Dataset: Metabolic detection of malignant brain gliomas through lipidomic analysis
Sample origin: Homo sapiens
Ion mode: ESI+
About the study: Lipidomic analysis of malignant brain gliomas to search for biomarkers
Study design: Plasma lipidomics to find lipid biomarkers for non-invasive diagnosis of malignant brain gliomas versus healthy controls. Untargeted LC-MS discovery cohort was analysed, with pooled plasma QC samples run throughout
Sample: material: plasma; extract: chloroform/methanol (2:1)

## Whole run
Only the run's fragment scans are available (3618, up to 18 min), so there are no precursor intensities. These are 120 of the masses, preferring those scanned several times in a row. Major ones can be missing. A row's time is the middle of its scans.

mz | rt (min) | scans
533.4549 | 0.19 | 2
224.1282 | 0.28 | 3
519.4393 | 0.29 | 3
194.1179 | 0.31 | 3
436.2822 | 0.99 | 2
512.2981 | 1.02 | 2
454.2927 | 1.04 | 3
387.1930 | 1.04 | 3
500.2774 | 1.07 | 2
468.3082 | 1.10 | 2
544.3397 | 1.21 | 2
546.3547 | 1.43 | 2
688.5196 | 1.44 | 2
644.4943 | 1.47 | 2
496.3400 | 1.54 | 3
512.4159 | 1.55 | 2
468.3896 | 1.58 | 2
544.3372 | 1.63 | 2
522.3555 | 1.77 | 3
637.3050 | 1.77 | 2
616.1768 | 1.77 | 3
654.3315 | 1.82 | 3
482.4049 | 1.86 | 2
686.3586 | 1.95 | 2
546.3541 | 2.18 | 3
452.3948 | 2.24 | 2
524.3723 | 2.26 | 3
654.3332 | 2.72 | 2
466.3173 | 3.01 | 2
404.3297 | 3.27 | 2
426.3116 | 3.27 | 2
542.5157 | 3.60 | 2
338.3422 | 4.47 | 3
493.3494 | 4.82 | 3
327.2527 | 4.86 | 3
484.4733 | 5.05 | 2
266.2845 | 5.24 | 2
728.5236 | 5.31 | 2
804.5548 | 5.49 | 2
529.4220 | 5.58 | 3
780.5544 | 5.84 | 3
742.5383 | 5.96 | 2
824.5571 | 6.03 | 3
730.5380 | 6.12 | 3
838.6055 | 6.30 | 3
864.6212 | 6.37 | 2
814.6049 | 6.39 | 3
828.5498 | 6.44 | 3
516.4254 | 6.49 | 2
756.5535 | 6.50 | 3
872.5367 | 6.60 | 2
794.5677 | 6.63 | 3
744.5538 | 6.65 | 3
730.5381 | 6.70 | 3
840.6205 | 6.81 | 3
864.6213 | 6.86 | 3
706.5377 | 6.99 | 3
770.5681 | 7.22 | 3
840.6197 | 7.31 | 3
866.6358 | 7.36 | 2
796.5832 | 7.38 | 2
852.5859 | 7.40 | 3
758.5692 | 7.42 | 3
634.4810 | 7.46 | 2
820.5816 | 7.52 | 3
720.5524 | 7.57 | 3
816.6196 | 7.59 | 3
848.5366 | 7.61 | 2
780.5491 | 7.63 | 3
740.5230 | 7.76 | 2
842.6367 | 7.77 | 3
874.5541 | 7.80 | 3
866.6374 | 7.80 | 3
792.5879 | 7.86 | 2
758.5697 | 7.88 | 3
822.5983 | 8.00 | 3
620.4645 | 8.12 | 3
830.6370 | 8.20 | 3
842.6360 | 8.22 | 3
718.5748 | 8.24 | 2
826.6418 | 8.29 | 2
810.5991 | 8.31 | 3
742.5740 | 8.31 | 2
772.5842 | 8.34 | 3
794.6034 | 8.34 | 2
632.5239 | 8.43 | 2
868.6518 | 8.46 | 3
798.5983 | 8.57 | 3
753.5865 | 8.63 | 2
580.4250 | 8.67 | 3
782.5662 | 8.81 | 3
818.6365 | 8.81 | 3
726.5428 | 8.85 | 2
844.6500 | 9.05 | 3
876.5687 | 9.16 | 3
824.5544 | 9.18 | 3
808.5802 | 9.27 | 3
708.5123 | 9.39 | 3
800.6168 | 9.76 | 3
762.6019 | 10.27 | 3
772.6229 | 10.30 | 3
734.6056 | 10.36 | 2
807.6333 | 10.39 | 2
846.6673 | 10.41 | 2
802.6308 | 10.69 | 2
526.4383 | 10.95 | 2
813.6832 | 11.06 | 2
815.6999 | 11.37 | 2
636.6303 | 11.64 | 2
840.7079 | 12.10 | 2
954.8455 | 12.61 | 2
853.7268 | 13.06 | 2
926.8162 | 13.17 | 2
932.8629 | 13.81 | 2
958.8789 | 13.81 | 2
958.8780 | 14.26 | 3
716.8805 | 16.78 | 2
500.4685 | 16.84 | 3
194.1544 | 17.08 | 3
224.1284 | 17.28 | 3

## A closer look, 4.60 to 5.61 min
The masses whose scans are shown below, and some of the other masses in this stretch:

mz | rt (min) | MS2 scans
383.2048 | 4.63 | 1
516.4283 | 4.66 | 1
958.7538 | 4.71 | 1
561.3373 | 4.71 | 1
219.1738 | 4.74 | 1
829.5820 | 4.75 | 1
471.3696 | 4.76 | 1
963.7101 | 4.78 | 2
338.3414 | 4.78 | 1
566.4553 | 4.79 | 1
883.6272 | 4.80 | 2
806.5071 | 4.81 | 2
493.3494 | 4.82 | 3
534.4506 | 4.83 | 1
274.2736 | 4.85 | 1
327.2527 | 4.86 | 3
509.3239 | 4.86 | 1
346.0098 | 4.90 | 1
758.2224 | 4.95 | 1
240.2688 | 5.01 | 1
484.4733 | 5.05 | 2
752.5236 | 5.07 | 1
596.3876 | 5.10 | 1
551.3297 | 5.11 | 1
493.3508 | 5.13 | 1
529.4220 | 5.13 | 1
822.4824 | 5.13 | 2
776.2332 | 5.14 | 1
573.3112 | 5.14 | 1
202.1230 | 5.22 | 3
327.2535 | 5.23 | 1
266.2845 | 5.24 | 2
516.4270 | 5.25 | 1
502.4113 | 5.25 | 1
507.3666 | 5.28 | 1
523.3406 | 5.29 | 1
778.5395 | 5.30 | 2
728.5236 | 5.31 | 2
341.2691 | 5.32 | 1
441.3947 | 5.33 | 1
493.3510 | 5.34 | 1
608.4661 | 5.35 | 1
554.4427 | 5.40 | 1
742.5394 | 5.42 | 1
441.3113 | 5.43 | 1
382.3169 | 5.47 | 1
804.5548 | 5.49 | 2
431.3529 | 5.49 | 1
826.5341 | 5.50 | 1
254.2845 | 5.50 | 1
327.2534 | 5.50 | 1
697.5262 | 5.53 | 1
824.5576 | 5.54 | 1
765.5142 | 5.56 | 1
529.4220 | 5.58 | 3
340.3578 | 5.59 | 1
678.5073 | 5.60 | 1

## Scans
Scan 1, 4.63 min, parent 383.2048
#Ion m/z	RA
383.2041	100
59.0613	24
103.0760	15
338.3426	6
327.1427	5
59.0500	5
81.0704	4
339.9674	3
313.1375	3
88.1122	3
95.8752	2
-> Losses from the precursor: C4H8 to 327.1427. Small ions: 103.0760 C5H11O2+, 88.1122 C5H14N+, 81.0704 C6H9+, 59.0613 C2H7N2+, 59.0500 C3H7O+.

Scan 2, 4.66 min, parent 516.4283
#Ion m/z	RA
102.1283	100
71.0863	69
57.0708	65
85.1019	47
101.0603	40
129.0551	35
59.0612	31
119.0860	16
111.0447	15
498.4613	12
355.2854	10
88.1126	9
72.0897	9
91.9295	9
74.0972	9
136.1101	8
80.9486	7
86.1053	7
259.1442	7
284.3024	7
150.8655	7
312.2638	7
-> The ion is C29H58NO6+. Confidence 0.96.
Fragment ions:
- 57.0708 = C4H9+
- 71.0863 = C5H11+
- 85.1019 = C6H13+
- 101.0603 = C5H9O2+
- 111.0447 = C6H7O2+
- 119.0860 = C9H11+
- 129.0551 = C6H9O3+
- 355.2854 = C21H39O4+ (C8H19NO2 lost)

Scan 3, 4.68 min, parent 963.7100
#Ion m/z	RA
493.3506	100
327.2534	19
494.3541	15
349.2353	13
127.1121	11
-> The ion is C54H100NaO12+. Confidence 0.99.
Fragment ions:
- 127.1121 = C8H15O+
- 349.2353 = C19H34NaO4+

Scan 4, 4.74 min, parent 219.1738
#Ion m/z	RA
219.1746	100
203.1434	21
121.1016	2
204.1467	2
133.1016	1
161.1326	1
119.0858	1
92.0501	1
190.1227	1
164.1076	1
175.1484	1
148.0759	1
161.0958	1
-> Likely formula C15H22O ([M+H]+, ion C15H23O+). Confidence 0.92.
Fragment ions:
- 119.0858 = C9H11+ (C6H12O lost)
- 121.1016 = C9H13+ (C6H10O lost)
- 133.1016 = C10H13+ (C5H10O lost)
- 161.1326 = C12H17+ (C3H6O lost)
- 203.1434 = C14H19O+ (CH4 lost)
- 219.1746 = C15H23O+ precursor
Ranked candidates for C15H22O [M+H]+:
- 3,5-Di-tert-butylbenzaldehyde, CC(C)(C)c1cc(C=O)cc(C(C)(C)C)c1 0.31
- other 0.69

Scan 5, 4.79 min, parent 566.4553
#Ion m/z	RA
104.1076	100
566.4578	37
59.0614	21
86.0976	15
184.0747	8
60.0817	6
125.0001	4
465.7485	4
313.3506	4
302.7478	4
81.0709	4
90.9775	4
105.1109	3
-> Likely formula C30H64NO6P ([M+H]+, ion C30H65NO6P+). Confidence 0.90. Class: Glycerophospholipids.
Fragment ions:
- 60.0817 = C3H10N+
- 86.0976 = C5H12N+
- 104.1076 = C5H14NO+
- 125.0001 = C2H6O4P+
- 184.0747 = C5H15NO4P+
- 566.4578 = C30H65NO6P+ precursor

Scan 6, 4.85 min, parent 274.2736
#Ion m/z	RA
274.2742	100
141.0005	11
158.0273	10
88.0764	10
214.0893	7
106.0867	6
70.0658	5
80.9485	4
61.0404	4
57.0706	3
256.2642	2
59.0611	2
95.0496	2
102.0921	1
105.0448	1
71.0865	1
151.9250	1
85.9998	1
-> The ion is C16H36NO2+.

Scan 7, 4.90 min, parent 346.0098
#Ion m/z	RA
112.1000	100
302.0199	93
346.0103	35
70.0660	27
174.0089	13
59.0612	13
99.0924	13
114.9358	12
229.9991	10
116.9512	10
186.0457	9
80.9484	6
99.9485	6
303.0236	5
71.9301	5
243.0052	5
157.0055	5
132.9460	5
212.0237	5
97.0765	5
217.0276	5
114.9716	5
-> Likely iron adduct ion: FeC10H14N2O8+. Confidence 0.72.

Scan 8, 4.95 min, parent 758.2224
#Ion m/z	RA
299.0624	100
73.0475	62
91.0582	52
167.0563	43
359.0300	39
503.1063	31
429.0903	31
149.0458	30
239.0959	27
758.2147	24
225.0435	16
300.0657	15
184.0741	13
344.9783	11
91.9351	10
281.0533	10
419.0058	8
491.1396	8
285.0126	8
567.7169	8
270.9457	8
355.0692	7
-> Likely siloxane background ion. Confidence 0.95.

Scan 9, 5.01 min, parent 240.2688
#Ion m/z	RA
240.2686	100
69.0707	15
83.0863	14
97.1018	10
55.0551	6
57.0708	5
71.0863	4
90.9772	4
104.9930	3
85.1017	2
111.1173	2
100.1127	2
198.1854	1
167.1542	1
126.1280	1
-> Likely formula C16H33N ([M+H]+, ion C16H34N+). Confidence 0.91.
Fragment ions:
- 55.0551 = C4H7+ (C12H27N lost)
- 57.0708 = C4H9+ (C12H25N lost)
- 69.0707 = C5H9+ (C11H25N lost)
- 71.0863 = C5H11+ (C11H23N lost)
- 83.0863 = C6H11+ (C10H23N lost)
- 85.1017 = C6H13+ (C10H21N lost)
- 97.1018 = C7H13+ (C9H21N lost)
- 100.1127 = C6H14N+ (C10H20 lost)
- 111.1173 = C8H15+ (C8H19N lost)
- 126.1280 = C8H16N+ (C8H18 lost)
- 240.2686 = C16H34N+ precursor
Ranked candidates for C16H33N [M+H]+:
- 2-decyl-6-methylpiperidine, CCCCCCCCCCC1CCCC(C)N1 0.36
- hexadec-7-en-1-amine, CCCCCCCCC=CCCCCCCN 0.09
- other 0.55

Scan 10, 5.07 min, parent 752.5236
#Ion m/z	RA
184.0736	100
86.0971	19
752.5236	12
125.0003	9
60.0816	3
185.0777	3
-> Lipid: PC 34:5 (C42H74NO8P, [M+H]+).
Fragment ions:
- 86.0971 = C5H12N+
- 125.0003 = C2H6O4P+
- 184.0736 = C5H15NO4P+
- 752.5236 = C42H75NO8P+ precursor

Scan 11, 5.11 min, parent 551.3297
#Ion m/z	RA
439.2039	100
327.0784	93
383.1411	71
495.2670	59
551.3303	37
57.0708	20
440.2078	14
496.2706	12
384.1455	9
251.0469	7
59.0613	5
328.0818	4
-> The ion is C34H48O4P+. Confidence 0.99.
Fragment ions:
- 57.0708 = C4H9+
- 251.0469 = C12H12O4P+
- 327.0784 = C18H16O4P+
- 383.1411 = C22H24O4P+ (C12H24 lost)
- 439.2039 = C26H32O4P+ (C8H16 lost)
- 495.2670 = C30H40O4P+ (C4H8 lost)
- 551.3303 = C34H48O4P+ precursor

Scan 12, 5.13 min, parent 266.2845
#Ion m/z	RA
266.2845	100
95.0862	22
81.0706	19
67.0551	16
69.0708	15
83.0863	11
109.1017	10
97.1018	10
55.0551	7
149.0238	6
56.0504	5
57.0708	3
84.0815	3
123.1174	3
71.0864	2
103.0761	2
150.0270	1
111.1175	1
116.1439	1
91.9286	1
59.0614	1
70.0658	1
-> The ion is C18H36N+. Confidence 1.00.
Fragment ions:
- 55.0551 = C4H7+
- 56.0504 = C3H6N+
- 57.0708 = C4H9+
- 67.0551 = C5H7+ (C13H29N lost)
- 69.0708 = C5H9+ (C13H27N lost)
- 71.0864 = C5H11+ (C13H25N lost)
- 81.0706 = C6H9+ (C12H27N lost)
- 83.0863 = C6H11+ (C12H25N lost)
- 84.0815 = C5H10N+ (C13H26 lost)
- 95.0862 = C7H11+ (C11H25N lost)
- 97.1018 = C7H13+ (C11H23N lost)
- 109.1017 = C8H13+ (C10H23N lost)
- 111.1175 = C8H15+ (C10H21N lost)
- 116.1439 = C7H18N+ (C11H18 lost)
- 123.1174 = C9H15+ (C9H21N lost)
- 266.2845 = C18H36N+ precursor

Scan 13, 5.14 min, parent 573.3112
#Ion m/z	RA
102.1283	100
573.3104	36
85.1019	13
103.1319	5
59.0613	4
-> Ion formula probably C34H47NaO4P+. This ion alone may not settle the call. Much of the strong signal is not assigned to this ion.

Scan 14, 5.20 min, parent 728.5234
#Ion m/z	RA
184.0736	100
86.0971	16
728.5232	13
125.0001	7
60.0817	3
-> Fragments are those of a phosphatidylcholine. Mass fits PC 32:3, C40H74NO8P, as [M+H]+.
Fragment ions:
- 86.0971 = C5H12N+
- 125.0001 = C2H6O4P+
- 184.0736 = C5H15NO4P+
- 728.5232 = C40H75NO8P+ precursor

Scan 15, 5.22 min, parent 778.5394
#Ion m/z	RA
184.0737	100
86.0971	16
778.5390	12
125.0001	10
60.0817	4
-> Lipid: PC 36:6 (C44H76NO8P, [M+H]+). Sum composition; the individual chains are not resolved.
Fragment ions:
- 86.0971 = C5H12N+
- 125.0001 = C2H6O4P+
- 184.0737 = C5H15NO4P+
- 778.5390 = C44H77NO8P+ precursor

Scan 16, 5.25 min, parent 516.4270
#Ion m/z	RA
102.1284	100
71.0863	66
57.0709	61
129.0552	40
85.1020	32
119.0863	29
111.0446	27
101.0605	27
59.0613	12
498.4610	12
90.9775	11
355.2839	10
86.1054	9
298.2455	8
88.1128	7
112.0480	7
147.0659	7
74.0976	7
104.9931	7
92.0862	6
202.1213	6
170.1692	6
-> The ion is C29H58NO6+. Confidence 0.96.
Fragment ions:
- 57.0709 = C4H9+
- 71.0863 = C5H11+
- 85.1020 = C6H13+
- 101.0605 = C5H9O2+
- 111.0446 = C6H7O2+
- 119.0863 = C9H11+
- 129.0552 = C6H9O3+
- 147.0659 = C6H11O4+

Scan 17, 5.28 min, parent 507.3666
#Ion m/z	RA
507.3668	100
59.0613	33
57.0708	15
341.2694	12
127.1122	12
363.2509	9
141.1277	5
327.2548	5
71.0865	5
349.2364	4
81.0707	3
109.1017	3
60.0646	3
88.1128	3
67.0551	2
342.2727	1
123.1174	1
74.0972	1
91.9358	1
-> The ion is C28H52NaO6+. Confidence 0.98. Class: Glycerolipids.
Fragment ions:
- 57.0708 = C4H9+
- 67.0551 = C5H7+
- 71.0865 = C5H11+
- 81.0707 = C6H9+
- 109.1017 = C8H13+
- 127.1122 = C8H15O+
- 141.1277 = C9H17O+
- 327.2548 = C19H35O4+ (C9H17NaO2 lost)
- 349.2364 = C19H34NaO4+ (C9H18O2 lost)
- 363.2509 = C20H36NaO4+ (C8H16O2 lost)
- 507.3668 = C28H52NaO6+ precursor

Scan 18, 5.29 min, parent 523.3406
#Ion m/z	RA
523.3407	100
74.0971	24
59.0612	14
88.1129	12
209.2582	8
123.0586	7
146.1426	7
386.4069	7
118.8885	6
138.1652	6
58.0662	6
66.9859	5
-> Ion formula probably C28H52KO6+. This ion alone may not settle the call.

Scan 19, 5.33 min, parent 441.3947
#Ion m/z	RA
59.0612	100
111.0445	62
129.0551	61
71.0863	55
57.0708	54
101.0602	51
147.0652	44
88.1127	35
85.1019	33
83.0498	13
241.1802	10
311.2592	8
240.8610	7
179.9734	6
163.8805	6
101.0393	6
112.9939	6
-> Likely formula C27H52O4 ([M+H]+, ion C27H53O4+). Confidence 0.90. Class: Fatty Acyls.
Fragment ions:
- 57.0708 = C4H9+
- 71.0863 = C5H11+
- 83.0498 = C5H7O+
- 85.1019 = C6H13+
- 101.0393 = C8H5+
- 101.0602 = C5H9O2+
- 111.0445 = C6H7O2+
- 129.0551 = C6H9O3+
- 147.0652 = C6H11O4+
- 241.1802 = C14H25O3+
- 311.2592 = C19H35O3+ (C8H18O lost)
Ranked candidates for C27H52O4 [M+H]+:
- CCCCCCCCCCCCCOC(=O)CCCCC(=O)OCCCCCCCC (in silico) 0.14
- other 0.86

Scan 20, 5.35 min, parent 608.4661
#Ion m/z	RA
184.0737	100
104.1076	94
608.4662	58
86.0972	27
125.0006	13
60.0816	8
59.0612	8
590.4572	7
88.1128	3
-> Fragments are those of a lysophosphatidylcholine. Mass fits LPC 24:0, C32H66NO7P, as [M+H]+.
Fragment ions:
- 60.0816 = C3H10N+
- 86.0972 = C5H12N+
- 104.1076 = C5H14NO+
- 125.0006 = C2H6O4P+
- 184.0737 = C5H15NO4P+
- 590.4572 = C32H65NO6P+ (H2O lost)
- 608.4662 = C32H67NO7P+ precursor

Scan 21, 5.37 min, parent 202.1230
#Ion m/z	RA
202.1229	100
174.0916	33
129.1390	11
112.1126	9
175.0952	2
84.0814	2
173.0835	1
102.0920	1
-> Likely formula C13H15NO ([M+H]+, ion C13H16NO+). Confidence 0.74. Class: Quinolines and derivatives.
Fragment ions:
- 84.0814 = C5H10N+ (C8H6O lost)
- 174.0916 = C11H12NO+ (C2H4 lost)
- 202.1229 = C13H16NO+ precursor
Ranked candidates for C13H15NO [M+H]+:
- 6-ethoxy-2,4-dimethylquinoline, CCOc1ccc2nc(C)cc(C)c2c1 0.42
- 6-ethoxy-2,3-dimethylquinoline, CCOc1ccc2nc(C)c(C)cc2c1 0.03
- other 0.55

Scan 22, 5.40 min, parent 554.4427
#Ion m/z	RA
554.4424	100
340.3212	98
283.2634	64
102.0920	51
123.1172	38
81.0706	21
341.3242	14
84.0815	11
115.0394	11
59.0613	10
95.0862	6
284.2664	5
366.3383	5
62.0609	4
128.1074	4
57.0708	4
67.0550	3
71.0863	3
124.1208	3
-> The ion is C32H60NO6+. Confidence 0.96. Class: Fatty Acyls.
Fragment ions:
- 62.0609 = C2H8NO+
- 81.0706 = C6H9+
- 84.0815 = C5H10N+
- 95.0862 = C7H11+
- 102.0920 = C5H12NO+
- 115.0394 = C5H7O3+
- 123.1172 = C9H15+
- 128.1074 = C7H14NO+
- 283.2634 = C18H35O2+
- 340.3212 = C21H42NO2+
- 366.3383 = C23H44NO2+ (C9H16O4 lost)
- 554.4424 = C32H60NO6+ precursor

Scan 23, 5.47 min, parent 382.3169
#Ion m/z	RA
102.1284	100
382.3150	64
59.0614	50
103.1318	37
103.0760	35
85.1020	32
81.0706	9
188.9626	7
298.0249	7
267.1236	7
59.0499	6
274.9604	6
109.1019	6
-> Small ions: 109.1019 C8H13+, 103.0760 C5H11O2+, 102.1284 C6H16N+, 85.1020 C6H13+, 81.0706 C6H9+, 59.0614 C2H7N2+, 59.0499 C3H7O+.

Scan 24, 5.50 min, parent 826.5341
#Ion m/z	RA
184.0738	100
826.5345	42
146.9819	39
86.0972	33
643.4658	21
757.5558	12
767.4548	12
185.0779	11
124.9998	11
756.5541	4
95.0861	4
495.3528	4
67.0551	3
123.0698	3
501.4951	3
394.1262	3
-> Ion formula probably C46H78NNaO8P+. Confidence 0.84. Class: Glycerophospholipids.
Fragment ions:
- 86.0972 = C5H12N+
- 146.9819 = C2H5NaO4P+
- 757.5558 = C46H78O6P+ (NNaO2 lost)
- 826.5345 = C46H78NNaO8P+ precursor

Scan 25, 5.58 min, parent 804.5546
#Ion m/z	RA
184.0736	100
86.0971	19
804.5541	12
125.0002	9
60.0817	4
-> [M+H]+ of PC 38:7, C46H78NO8P (rule-based lipid annotation).
Fragment ions:
- 86.0971 = C5H12N+
- 125.0002 = C2H6O4P+
- 184.0736 = C5H15NO4P+
- 804.5541 = C46H79NO8P+ precursor

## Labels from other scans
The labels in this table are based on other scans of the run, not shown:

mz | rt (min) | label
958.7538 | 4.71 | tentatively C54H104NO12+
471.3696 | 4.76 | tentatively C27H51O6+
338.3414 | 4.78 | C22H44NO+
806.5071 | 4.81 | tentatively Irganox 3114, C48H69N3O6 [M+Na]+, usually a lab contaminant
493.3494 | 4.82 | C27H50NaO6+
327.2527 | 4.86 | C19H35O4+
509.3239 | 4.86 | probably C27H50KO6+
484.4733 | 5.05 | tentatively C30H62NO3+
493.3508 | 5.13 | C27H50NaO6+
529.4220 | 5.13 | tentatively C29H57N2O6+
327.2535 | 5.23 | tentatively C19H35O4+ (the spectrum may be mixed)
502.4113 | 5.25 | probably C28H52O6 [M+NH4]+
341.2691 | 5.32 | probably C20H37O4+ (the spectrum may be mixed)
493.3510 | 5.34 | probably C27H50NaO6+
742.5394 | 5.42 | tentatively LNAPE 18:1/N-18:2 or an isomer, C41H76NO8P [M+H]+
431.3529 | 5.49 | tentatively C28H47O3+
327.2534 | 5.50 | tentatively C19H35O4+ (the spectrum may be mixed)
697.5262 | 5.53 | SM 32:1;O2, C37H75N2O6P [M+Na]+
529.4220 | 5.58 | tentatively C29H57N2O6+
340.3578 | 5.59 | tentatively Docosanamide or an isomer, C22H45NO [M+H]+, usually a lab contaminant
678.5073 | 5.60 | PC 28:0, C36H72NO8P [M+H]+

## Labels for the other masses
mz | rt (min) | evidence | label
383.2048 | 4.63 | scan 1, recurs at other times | unknown (perhaps background, or a peak's tail)
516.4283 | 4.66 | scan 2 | C29H58NO6+
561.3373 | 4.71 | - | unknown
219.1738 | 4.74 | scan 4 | probably C15H22O [M+H]+
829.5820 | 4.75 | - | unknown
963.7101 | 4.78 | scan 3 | C54H100NaO12+
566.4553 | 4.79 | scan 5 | probably C30H64NO6P [M+H]+
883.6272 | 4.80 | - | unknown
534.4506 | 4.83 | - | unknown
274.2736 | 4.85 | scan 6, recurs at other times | probably C16H36NO2+ (perhaps background, or a peak's tail)
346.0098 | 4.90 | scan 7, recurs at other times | probably an iron adduct ion (perhaps background, or a peak's tail)
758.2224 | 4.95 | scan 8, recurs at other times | probably a siloxane background ion (perhaps background, or a peak's tail)
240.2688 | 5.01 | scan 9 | probably C16H33N [M+H]+
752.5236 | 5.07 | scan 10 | PC 34:5, C42H74NO8P [M+H]+
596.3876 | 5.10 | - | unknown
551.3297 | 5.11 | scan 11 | C34H48O4P+
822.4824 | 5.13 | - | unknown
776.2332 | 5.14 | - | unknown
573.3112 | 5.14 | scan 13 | tentatively C34H47NaO4P+ (the spectrum may be mixed)
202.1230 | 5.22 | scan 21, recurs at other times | probably C13H15NO [M+H]+ (perhaps background, or a peak's tail)
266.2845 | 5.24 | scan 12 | C18H36N+
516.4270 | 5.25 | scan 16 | C29H58NO6+
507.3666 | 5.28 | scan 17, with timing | probably [M+Na]+ of the molecule that gives 502.4113 (C28H52O6)
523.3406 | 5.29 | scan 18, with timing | probably [M+K]+ of the molecule that gives 502.4113 (C28H52O6)
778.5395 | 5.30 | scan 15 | PC 36:6, C44H76NO8P [M+H]+
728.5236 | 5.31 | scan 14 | PC 32:3, C40H74NO8P [M+H]+
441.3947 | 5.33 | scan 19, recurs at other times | probably C27H52O4 [M+H]+ (perhaps background, or a peak's tail)
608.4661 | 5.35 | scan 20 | LPC 24:0, C32H66NO7P [M+H]+
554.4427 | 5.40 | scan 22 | C32H60NO6+
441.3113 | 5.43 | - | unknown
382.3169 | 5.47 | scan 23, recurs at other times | unknown (perhaps background, or a peak's tail)
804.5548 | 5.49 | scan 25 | PC 38:7, C46H78NO8P [M+H]+
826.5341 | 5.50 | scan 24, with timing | probably [M+Na]+ of the molecule that gives 804.5548 (PC 38:7)
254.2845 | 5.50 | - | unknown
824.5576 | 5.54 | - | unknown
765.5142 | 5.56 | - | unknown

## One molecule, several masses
- At 5.25 min, 3 masses probably come from one molecule, C28H52O6: 502.4113 [M+NH4]+, 507.3666 [M+Na]+ and 523.3406 [M+K]+.
- At 5.49 min, 2 masses probably come from one molecule, PC 38:7 (C46H78NO8P): 804.5548 [M+H]+ and 826.5341 [M+Na]+.